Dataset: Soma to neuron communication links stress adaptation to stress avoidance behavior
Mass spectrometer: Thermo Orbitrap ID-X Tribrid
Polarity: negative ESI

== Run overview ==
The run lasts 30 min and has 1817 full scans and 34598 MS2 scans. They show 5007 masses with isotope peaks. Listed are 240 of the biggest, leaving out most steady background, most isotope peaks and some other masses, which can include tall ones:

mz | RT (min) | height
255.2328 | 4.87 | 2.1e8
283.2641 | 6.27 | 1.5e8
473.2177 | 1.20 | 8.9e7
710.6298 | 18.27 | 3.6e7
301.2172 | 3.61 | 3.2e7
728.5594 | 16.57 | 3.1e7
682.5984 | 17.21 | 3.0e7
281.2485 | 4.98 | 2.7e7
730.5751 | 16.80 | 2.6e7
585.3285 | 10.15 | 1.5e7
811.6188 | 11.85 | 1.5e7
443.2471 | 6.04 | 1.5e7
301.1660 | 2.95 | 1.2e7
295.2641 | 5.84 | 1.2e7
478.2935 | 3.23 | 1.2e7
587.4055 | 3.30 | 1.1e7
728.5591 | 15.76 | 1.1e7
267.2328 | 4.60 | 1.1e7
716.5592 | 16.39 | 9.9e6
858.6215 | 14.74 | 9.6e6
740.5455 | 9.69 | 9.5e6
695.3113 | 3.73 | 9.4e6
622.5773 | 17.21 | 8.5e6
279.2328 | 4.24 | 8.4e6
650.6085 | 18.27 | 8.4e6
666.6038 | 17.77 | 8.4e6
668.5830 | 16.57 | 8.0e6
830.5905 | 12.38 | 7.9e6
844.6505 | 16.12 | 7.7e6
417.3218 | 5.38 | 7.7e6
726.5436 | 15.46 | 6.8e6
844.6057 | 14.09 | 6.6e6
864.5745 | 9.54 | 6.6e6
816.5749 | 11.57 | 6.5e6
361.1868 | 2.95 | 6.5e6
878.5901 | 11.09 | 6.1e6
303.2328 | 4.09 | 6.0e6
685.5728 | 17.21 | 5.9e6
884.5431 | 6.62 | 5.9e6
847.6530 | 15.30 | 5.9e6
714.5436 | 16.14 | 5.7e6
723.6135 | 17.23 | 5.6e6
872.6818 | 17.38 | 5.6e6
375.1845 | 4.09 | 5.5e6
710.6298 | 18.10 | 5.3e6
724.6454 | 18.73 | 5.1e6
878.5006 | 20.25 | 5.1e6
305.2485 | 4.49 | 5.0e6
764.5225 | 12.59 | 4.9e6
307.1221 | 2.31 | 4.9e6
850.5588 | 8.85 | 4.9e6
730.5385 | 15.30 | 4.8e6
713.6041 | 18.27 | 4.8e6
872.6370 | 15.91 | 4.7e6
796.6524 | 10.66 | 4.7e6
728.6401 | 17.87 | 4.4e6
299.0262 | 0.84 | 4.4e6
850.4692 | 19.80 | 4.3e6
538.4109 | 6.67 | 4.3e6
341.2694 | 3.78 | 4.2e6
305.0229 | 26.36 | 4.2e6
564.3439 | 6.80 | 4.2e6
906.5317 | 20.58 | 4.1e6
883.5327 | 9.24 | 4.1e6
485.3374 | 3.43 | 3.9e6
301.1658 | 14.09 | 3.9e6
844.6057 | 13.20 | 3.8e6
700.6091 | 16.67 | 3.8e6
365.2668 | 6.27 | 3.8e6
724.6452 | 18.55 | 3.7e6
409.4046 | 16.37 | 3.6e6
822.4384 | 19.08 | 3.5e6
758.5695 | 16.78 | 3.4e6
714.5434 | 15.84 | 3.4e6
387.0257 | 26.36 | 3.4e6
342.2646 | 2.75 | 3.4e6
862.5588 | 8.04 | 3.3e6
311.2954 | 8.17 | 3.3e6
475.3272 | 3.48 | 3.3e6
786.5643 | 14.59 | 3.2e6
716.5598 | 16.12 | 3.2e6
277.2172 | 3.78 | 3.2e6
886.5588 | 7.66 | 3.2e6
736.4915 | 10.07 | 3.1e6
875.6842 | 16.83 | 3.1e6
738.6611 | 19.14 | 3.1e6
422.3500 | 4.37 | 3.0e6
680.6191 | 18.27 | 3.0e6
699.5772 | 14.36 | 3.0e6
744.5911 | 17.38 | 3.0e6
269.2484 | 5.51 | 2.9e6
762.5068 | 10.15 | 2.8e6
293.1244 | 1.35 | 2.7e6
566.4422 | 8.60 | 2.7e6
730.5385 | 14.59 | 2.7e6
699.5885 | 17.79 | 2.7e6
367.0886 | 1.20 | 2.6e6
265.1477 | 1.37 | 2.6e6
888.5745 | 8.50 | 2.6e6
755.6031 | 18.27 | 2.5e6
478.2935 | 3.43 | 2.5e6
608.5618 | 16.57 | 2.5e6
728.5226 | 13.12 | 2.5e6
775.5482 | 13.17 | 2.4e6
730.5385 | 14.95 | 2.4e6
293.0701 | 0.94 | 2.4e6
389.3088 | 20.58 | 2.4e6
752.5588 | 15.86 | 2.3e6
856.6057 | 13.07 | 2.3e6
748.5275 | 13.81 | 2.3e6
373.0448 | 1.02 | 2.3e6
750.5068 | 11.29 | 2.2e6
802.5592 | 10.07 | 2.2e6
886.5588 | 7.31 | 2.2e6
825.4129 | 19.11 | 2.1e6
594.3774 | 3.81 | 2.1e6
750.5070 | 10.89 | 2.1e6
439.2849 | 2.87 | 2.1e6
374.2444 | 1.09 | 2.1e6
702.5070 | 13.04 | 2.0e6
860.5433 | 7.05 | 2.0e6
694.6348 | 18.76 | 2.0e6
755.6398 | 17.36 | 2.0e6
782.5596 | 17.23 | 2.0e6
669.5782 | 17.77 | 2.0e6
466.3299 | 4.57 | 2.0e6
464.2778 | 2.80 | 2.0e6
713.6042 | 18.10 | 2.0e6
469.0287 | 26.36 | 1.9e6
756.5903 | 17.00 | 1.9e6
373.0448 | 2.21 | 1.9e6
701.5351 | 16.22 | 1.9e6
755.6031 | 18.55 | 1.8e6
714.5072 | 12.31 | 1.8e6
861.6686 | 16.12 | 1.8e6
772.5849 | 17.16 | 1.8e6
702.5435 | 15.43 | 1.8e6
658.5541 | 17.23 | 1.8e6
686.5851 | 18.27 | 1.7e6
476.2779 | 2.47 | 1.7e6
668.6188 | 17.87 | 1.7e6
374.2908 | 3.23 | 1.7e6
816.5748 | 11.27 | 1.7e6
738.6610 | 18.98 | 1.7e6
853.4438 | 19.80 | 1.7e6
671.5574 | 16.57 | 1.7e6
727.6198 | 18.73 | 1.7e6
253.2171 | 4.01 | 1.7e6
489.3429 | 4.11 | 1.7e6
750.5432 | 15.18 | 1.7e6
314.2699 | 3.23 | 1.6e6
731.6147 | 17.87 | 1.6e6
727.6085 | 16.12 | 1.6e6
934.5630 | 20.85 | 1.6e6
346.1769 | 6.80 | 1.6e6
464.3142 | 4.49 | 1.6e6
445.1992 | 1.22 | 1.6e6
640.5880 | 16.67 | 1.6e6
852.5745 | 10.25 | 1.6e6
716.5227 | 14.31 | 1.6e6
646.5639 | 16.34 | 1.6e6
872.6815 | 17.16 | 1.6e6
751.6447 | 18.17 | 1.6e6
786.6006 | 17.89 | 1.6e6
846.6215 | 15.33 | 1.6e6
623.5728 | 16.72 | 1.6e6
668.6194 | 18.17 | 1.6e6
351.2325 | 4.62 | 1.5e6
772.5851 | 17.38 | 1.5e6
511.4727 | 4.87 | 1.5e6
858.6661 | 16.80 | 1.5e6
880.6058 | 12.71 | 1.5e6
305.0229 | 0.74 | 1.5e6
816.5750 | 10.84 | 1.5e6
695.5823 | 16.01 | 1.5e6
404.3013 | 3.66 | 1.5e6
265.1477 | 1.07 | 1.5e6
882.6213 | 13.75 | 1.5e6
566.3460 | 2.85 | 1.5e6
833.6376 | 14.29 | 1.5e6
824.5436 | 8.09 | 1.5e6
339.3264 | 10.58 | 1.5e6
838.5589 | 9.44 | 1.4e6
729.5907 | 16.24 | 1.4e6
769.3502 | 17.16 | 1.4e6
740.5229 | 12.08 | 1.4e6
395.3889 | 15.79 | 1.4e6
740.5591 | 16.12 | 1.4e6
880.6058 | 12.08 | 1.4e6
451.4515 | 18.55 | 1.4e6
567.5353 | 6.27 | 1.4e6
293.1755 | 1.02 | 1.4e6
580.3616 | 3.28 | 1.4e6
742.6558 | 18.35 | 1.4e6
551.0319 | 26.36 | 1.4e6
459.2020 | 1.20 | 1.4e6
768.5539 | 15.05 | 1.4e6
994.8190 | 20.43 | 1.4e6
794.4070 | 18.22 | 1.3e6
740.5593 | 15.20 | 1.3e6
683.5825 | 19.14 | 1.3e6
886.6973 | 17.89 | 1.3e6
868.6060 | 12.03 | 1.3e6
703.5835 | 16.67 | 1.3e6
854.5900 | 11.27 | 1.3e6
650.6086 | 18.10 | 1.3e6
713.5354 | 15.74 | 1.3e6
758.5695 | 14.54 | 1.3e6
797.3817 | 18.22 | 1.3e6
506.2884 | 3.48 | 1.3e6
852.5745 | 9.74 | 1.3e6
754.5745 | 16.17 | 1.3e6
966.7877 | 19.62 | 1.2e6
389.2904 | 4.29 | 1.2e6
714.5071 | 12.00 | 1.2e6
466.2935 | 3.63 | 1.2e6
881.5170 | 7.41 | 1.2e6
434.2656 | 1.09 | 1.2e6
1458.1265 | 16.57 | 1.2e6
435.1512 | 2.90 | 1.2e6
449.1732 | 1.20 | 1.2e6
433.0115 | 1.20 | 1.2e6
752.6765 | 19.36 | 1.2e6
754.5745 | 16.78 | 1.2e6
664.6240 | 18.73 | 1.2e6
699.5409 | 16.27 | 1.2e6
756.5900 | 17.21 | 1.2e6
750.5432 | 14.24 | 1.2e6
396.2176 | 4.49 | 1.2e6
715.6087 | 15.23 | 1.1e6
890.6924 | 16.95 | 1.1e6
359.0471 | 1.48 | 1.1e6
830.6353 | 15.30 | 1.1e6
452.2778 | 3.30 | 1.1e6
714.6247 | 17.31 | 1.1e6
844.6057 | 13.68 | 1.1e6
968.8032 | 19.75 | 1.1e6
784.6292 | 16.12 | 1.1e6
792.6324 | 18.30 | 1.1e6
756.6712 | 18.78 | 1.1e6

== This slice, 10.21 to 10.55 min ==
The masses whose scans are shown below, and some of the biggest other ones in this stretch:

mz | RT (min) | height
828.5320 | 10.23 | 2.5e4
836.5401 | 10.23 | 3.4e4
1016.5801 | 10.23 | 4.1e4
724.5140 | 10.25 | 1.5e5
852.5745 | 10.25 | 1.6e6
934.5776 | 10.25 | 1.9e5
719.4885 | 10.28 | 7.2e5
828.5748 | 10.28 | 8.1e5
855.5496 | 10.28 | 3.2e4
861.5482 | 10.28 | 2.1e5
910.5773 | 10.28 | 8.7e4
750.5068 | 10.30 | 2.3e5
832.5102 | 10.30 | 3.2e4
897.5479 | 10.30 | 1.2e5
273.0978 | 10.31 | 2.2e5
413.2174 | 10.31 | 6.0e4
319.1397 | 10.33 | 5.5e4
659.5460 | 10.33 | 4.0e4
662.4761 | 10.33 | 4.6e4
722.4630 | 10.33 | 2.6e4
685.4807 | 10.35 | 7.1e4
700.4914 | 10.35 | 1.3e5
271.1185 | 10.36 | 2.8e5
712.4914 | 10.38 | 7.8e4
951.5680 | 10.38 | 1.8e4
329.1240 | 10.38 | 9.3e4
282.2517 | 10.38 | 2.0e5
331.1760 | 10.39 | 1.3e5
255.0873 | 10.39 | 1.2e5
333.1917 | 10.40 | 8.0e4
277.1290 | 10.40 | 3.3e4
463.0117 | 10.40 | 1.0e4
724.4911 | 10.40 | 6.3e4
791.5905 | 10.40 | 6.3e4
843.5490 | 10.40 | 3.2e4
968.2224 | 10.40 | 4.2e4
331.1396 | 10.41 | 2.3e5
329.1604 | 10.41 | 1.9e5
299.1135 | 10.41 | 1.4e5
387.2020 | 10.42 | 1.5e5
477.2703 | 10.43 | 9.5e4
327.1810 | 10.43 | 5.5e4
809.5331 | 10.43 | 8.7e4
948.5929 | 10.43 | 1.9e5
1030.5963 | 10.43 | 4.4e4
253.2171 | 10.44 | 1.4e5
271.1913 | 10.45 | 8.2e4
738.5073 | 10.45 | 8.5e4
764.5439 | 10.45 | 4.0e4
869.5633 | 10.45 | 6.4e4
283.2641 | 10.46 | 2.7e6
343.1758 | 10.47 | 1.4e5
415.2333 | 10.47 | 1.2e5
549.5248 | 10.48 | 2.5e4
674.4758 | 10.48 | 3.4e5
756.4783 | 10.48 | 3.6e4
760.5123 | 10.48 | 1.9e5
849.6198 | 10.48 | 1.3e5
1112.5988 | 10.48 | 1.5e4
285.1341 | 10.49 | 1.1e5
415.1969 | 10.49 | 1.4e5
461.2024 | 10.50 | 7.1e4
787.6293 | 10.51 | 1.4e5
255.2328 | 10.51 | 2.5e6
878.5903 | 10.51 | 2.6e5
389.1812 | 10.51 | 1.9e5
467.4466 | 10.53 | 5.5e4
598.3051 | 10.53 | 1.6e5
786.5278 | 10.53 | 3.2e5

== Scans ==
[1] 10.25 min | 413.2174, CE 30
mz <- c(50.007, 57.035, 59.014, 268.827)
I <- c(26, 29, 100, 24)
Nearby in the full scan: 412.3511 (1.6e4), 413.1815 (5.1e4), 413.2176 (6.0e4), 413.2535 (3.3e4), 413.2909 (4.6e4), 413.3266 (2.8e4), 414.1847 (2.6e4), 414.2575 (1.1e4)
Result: Composition C21H33O8-; not identified further. (p = 0.91).
Assigned peaks: 57.035: C3H5O-; 59.014: C2H3O2-

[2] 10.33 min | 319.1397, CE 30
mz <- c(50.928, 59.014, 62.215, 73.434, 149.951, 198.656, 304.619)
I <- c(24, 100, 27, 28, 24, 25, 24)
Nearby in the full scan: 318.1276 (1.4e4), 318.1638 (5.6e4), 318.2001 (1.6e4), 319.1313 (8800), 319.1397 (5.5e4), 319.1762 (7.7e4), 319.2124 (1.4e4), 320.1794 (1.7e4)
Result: Composition C14H23O8-; not identified further. A better scan would help confirm this. Some main peaks are unassigned, so the spectrum may be mixed. The spectrum may be mixed.

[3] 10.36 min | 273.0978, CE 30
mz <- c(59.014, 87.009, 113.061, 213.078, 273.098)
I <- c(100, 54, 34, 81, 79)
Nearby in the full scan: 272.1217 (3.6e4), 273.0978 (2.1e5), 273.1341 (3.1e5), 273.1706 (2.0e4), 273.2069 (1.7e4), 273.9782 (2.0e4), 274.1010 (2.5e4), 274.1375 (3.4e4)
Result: Composition C12H17O7-; not identified further. (p = 0.99).
Assigned peaks: 59.014: C2H3O2-; 87.009: C3H3O3-; 113.061: C6H9O2-; 273.098: precursor

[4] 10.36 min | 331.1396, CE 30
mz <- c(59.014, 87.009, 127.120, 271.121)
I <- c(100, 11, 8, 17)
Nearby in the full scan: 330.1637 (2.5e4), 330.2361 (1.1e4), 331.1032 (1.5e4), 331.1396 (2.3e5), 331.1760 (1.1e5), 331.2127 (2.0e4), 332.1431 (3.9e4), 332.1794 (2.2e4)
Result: Composition C15H23O8-; not identified further. (p = 0.99).
Assigned peaks: 59.014: C2H3O2-; 87.009: C3H3O3-

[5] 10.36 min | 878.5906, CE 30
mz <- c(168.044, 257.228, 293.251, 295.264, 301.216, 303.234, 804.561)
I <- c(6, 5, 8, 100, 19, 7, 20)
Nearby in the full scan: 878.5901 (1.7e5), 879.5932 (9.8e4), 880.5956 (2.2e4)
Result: Best ion formula, uncertain: C49H85NO10P-.
Assigned peaks: 168.044: C4H11NO4P-; 257.228: C19H29-; 295.264: C19H35O2-; 303.234: C20H31O2-

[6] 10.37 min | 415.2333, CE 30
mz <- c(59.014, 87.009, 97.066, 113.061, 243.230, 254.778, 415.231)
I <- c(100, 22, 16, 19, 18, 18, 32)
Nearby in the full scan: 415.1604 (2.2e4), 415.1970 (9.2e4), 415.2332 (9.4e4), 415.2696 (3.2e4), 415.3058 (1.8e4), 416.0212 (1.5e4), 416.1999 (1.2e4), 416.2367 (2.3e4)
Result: Composition C21H35O8-; not identified further. (p = 0.98).
Assigned peaks: 59.014: C2H3O2-; 87.009: C3H3O3-; 97.066: C6H9O-; 113.061: C6H9O2-; 415.231: precursor

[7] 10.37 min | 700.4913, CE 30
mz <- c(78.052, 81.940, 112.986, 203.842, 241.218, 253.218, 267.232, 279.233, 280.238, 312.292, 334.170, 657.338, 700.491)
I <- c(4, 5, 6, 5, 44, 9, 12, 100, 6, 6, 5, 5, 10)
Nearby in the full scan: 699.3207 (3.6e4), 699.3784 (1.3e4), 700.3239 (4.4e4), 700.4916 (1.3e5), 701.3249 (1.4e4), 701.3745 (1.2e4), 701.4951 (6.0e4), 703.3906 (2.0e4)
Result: Best ion formula, uncertain: C38H71NO8P-.
Assigned peaks: 241.218: C15H29O2-; 253.218: C16H29O2-; 279.233: C18H31O2-; 700.491: precursor

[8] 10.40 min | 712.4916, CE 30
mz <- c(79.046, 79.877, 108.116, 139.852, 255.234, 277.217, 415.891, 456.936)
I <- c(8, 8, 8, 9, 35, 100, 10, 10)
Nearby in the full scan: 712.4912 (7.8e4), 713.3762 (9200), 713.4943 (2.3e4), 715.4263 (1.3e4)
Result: C39H71NO8P-; most likely C39H72NO8P as [M-H]-. No structure assigned. (p = 0.91). Class: Glycerophospholipids.
Assigned peaks: 255.234: C16H31O2-; 277.217: C18H29O2-

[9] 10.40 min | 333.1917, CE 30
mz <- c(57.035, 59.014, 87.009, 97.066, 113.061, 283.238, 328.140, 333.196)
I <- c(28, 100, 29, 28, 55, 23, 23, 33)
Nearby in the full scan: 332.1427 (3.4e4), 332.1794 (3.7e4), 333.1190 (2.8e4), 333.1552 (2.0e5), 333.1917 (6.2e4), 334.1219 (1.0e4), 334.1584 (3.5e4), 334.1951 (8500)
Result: Composition C16H29O7-; not identified further. This ion alone may not settle the call. (p = 0.92).
Assigned peaks: 57.035: C3H5O-; 59.014: C2H3O2-; 87.009: C3H3O3-; 97.066: C6H9O-; 113.061: C6H9O2-

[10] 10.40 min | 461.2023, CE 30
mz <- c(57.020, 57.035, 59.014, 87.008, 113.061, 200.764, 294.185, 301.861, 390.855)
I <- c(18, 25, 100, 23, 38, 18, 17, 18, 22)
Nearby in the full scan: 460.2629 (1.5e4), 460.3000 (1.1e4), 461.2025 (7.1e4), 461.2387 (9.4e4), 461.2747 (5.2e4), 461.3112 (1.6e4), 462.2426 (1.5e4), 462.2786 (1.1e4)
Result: Composition C21H33O11-; not identified further. (p = 0.92).
Assigned peaks: 57.035: C3H5O-; 59.014: C2H3O2-; 87.008: C3H3O3-; 113.061: C6H9O2-

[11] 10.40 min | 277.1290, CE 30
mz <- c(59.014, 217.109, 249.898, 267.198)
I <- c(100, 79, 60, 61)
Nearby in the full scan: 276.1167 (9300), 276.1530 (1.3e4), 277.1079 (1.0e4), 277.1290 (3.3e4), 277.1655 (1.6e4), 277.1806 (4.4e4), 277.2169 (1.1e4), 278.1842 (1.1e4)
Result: Composition C12H21O7-; not identified further. (p = 0.91).
Assigned peaks: 59.014: C2H3O2-; 217.109: C10H17O5- loss of C2H4O2

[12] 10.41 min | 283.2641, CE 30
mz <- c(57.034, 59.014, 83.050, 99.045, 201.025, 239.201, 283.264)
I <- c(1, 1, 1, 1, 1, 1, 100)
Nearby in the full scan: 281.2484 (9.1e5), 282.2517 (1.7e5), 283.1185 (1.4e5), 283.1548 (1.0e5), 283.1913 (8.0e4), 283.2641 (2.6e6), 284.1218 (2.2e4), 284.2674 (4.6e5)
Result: Composition C18H35O2-; not identified further. (p = 1.00). Class: Fatty Acyls. Possibly formed in the source.
Assigned peaks: 57.034: C3H5O-; 59.014: C2H3O2-; 83.050: C5H7O-; 99.045: C5H7O2-; 239.201: C15H27O2- loss of C3H8; 283.264: precursor

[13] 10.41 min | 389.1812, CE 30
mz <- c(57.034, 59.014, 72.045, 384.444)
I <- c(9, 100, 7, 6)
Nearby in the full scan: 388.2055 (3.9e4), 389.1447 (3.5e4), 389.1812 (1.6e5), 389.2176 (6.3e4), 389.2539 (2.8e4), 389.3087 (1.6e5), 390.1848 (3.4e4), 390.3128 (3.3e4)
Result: Composition C18H29O9-; not identified further. (p = 0.95).
Assigned peaks: 57.034: C3H5O-; 59.014: C2H3O2-

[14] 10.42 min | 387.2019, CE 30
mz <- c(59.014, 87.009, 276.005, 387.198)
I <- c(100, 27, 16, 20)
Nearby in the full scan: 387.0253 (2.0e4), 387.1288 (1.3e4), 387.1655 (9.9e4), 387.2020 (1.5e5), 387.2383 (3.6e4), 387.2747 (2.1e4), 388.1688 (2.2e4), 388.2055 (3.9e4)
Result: Composition C19H31O8-; not identified further. (p = 0.92).
Assigned peaks: 59.014: C2H3O2-; 87.009: C3H3O3-; 387.198: precursor

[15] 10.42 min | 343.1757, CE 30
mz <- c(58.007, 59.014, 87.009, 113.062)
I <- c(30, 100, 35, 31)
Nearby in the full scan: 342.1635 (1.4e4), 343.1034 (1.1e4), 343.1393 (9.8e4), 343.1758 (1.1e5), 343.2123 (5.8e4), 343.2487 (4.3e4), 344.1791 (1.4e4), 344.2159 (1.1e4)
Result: Composition C17H27O7-; not identified further. (p = 0.94).
Assigned peaks: 59.014: C2H3O2-; 87.009: C3H3O3-; 113.062: C6H9O2-

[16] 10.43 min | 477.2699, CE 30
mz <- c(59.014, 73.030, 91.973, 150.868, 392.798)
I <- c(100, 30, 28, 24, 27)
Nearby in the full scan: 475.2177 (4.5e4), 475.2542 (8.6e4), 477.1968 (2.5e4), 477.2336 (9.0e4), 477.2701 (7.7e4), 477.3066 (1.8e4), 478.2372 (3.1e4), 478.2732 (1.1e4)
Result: Best ion formula, uncertain: C23H41O10-. This ion alone may not settle the call. (p = 0.80) The spectrum may be mixed.
Assigned peaks: 59.014: C2H3O2-; 73.030: C3H5O2-

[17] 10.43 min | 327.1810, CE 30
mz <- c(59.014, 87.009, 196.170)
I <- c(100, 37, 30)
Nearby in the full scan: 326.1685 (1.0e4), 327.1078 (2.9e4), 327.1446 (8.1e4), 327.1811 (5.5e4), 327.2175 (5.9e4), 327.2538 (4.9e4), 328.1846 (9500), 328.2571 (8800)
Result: Composition C17H27O6-; not identified further. (p = 0.90).
Assigned peaks: 59.014: C2H3O2-; 87.009: C3H3O3-

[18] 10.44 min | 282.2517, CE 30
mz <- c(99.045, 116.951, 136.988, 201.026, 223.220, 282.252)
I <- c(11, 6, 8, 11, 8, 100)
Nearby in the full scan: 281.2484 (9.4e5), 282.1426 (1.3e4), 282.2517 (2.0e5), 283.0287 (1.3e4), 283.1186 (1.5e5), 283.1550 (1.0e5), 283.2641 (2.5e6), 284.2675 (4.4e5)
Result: Best ion formula, uncertain: C18H33O2-. The selected precursor is its M+1 isotope peak.

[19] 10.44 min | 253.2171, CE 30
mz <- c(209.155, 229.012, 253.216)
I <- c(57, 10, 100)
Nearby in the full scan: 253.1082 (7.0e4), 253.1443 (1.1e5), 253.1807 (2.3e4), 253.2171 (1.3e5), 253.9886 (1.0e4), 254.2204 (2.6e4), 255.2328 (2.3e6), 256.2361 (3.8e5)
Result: Composition C16H29O2-; not identified further. A better scan would help confirm this. (p = 0.98) The spectrum may be mixed.
Assigned peaks: 209.155: C13H21O2- loss of C3H8; 253.216: precursor

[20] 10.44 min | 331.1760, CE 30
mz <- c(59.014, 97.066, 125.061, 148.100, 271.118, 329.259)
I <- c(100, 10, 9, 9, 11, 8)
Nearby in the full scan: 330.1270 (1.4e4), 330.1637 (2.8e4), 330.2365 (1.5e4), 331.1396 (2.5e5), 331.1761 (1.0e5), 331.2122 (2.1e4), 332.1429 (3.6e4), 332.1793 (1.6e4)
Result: Composition C16H27O7-; not identified further. A better scan would help confirm this. (p = 0.96) The spectrum may be mixed.
Assigned peaks: 59.014: C2H3O2-; 97.066: C6H9O-; 125.061: C7H9O2-; 271.118: C13H19O6- loss of C3H8O

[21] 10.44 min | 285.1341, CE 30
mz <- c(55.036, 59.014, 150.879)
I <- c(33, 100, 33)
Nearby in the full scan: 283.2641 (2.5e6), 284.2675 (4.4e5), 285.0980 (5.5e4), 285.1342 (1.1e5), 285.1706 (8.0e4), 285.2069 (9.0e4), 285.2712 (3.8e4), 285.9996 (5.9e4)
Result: Best ion formula, uncertain: C14H21O6-. (p = 0.82) The spectrum may be mixed.
Assigned peaks: 59.014: C2H3O2-

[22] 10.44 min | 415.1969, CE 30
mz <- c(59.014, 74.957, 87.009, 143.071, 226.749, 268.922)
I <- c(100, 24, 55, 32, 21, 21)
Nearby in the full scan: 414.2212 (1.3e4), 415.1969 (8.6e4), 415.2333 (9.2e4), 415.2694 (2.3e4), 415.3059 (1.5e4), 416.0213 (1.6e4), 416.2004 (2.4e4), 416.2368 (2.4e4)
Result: Best ion formula, uncertain: C20H31O9-. (p = 0.71) The spectrum may be mixed.
Assigned peaks: 59.014: C2H3O2-; 87.009: C3H3O3-; 143.071: C7H11O3-

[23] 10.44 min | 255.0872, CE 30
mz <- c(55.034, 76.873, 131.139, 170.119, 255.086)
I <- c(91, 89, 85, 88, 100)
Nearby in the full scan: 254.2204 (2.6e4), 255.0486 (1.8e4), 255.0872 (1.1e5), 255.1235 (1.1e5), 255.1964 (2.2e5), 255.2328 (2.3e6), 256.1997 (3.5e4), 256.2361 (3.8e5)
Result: Best ion formula, uncertain: C12H15O6-. A better scan would help confirm this. The spectrum may be mixed.

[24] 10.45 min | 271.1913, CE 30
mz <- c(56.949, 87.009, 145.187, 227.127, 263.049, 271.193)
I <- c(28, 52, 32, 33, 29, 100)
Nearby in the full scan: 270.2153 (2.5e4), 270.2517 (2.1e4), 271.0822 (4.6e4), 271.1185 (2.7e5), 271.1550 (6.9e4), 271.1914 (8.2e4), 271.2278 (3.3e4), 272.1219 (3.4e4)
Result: Best ion formula, uncertain: C15H27O4-. The spectrum may be mixed.

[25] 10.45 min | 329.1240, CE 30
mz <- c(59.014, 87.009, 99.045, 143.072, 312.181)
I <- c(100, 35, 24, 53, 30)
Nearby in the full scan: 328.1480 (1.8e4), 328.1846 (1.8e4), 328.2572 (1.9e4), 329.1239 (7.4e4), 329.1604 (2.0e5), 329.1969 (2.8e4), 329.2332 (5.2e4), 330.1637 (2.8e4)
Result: Best ion formula, uncertain: C15H21O8-. (p = 0.73) The spectrum may be mixed.
Assigned peaks: 59.014: C2H3O2-; 87.009: C3H3O3-; 99.045: C5H7O2-; 143.072: C7H11O3-

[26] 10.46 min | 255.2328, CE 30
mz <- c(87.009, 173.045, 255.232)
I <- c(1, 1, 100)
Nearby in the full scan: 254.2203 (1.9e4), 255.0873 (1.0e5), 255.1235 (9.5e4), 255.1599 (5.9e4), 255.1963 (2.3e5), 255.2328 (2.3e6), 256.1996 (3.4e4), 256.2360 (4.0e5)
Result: Best ion formula, uncertain: C16H31O2-. A better scan would help confirm this.

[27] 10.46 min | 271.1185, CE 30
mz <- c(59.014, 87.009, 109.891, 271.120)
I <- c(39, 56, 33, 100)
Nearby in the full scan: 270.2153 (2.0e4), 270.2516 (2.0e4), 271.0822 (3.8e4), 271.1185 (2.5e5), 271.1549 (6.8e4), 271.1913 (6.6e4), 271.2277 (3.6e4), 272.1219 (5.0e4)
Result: Best ion formula, uncertain: C13H19O6-. (p = 0.54).
Assigned peaks: 59.014: C2H3O2-; 87.009: C3H3O3-; 271.120: precursor

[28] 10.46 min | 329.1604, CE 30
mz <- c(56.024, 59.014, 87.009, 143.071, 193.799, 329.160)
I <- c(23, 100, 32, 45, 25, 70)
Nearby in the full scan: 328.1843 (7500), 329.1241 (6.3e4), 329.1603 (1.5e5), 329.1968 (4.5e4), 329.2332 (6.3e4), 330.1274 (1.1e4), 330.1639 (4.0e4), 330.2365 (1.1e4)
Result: Best ion formula, uncertain: C16H25O7-. A better scan would help confirm this. (p = 0.84) The spectrum may be mixed.
Assigned peaks: 59.014: C2H3O2-; 87.009: C3H3O3-; 143.071: C7H11O3-; 329.160: precursor

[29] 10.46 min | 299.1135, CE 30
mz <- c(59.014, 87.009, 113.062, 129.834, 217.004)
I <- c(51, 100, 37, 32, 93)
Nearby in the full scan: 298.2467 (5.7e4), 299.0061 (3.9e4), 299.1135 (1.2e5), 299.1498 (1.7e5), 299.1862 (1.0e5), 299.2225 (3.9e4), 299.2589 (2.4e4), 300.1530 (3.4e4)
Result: Best ion formula, uncertain: C14H19O7-. (p = 0.77) The spectrum may be mixed.
Assigned peaks: 59.014: C2H3O2-; 87.009: C3H3O3-; 113.062: C6H9O2-

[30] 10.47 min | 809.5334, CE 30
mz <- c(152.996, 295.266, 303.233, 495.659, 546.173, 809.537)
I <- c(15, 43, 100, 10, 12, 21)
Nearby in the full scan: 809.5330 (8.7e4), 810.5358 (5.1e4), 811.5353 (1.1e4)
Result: Level 3: PG 19:1_20:4 | C45H79O10P | [M-H]-.
Assigned peaks: 152.996: C3H6O5P-; 303.233: C20H31O2-; 809.537: precursor

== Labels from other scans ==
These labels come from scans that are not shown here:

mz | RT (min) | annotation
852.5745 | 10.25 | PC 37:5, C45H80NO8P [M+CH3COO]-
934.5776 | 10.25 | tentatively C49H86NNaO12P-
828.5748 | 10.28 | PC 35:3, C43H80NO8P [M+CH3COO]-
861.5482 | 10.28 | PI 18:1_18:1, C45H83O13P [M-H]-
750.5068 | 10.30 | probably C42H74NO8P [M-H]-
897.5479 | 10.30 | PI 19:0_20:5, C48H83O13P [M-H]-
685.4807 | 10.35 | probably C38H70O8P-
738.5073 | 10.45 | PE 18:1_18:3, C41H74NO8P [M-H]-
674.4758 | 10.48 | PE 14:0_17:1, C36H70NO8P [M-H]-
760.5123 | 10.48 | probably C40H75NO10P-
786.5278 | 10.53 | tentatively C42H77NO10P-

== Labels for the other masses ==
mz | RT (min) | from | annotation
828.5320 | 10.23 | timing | probably [M+Cl]- of the molecule that gives 852.5745 (PC 37:5)
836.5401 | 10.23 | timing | probably [M-H+HCOONa]- of the molecule that gives 828.5748 (PC 35:3)
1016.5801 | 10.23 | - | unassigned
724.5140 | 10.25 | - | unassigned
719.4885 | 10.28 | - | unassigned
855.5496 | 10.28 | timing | probably [M+NO3]- of the molecule that gives 852.5745 (PC 37:5)
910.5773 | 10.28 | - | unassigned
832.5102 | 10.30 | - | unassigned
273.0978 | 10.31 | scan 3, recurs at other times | C12H17O7- (perhaps background, or a peak's tail)
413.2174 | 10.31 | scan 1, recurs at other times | C21H33O8- (perhaps background, or a peak's tail)
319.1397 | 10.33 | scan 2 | probably C14H23O8- (the spectrum may be mixed)
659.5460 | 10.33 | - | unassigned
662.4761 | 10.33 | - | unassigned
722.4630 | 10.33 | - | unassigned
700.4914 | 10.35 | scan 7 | tentatively C38H71NO8P-
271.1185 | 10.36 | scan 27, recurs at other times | tentatively C13H19O6- (perhaps background, or a peak's tail)
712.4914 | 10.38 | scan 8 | probably C39H72NO8P [M-H]-
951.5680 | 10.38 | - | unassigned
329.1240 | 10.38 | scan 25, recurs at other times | tentatively C15H21O8- (the spectrum may be mixed) (perhaps background, or a peak's tail)
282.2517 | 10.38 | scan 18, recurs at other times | perhaps an isotope peak of C18H33O2- (perhaps background, or a peak's tail)
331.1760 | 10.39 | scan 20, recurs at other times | probably C16H27O7- (the spectrum may be mixed) (perhaps background, or a peak's tail)
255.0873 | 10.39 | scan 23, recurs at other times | tentatively C12H15O6- (the spectrum may be mixed) (perhaps background, or a peak's tail)
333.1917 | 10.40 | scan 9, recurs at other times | probably C16H29O7- (perhaps background, or a peak's tail)
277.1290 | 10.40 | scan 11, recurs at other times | C12H21O7- (perhaps background, or a peak's tail)
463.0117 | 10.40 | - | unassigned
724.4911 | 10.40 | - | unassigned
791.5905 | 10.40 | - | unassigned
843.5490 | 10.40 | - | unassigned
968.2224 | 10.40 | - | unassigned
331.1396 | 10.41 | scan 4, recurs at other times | C15H23O8- (perhaps background, or a peak's tail)
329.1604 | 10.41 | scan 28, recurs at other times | tentatively C16H25O7- (the spectrum may be mixed) (perhaps background, or a peak's tail)
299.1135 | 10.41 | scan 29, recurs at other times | tentatively C14H19O7- (the spectrum may be mixed) (perhaps background, or a peak's tail)
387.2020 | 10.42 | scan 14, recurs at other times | C19H31O8- (perhaps background, or a peak's tail)
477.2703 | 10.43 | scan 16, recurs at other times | tentatively C23H41O10- (the spectrum may be mixed) (perhaps background, or a peak's tail)
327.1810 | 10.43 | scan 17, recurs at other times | C17H27O6- (perhaps background, or a peak's tail)
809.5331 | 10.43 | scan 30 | PG 19:1_20:4 or its isomer BMP, C45H79O10P [M-H]-
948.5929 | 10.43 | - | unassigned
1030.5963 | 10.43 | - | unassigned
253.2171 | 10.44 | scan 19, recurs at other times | probably C16H29O2- (the spectrum may be mixed) (perhaps background, or a peak's tail)
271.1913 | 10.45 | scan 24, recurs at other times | tentatively C15H27O4- (the spectrum may be mixed) (perhaps background, or a peak's tail)
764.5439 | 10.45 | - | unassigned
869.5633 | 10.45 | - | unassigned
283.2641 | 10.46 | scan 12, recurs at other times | C18H35O2- (perhaps background, or a peak's tail)
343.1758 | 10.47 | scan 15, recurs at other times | C17H27O7- (perhaps background, or a peak's tail)
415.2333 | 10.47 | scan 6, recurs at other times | C21H35O8- (perhaps background, or a peak's tail)
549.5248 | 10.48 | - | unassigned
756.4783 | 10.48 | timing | probably [M-H+CH3COONa]- of the molecule that gives 674.4758 (PE 14:0_17:1)
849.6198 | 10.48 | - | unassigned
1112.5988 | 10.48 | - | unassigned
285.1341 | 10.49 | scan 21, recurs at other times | tentatively C14H21O6- (the spectrum may be mixed) (perhaps background, or a peak's tail)
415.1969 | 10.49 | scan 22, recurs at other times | tentatively C20H31O9- (the spectrum may be mixed) (perhaps background, or a peak's tail)
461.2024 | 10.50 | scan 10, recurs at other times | C21H33O11- (perhaps background, or a peak's tail)
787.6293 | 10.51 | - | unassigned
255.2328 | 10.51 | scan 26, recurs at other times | tentatively C16H31O2- (perhaps background, or a peak's tail)
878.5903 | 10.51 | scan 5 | tentatively C49H85NO10P-
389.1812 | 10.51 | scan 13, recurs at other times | C18H29O9- (perhaps background, or a peak's tail)
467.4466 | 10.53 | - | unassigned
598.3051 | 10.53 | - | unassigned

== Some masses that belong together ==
- At 10.25 min, 3 masses probably come from one molecule, PC 37:5 (C45H80NO8P): 852.5745 [M+CH3COO]-, 828.5320 [M+Cl]- and 855.5496 [M+NO3]-.
- At 10.28 min, 2 masses probably come from one molecule, PC 35:3 (C43H80NO8P): 828.5748 [M+CH3COO]- and 836.5401 [M-H+HCOONa]-.
- At 10.48 min, 2 masses probably come from one molecule, PE 14:0_17:1 (C36H70NO8P): 674.4758 [M-H]- and 756.4783 [M-H+CH3COONa]-.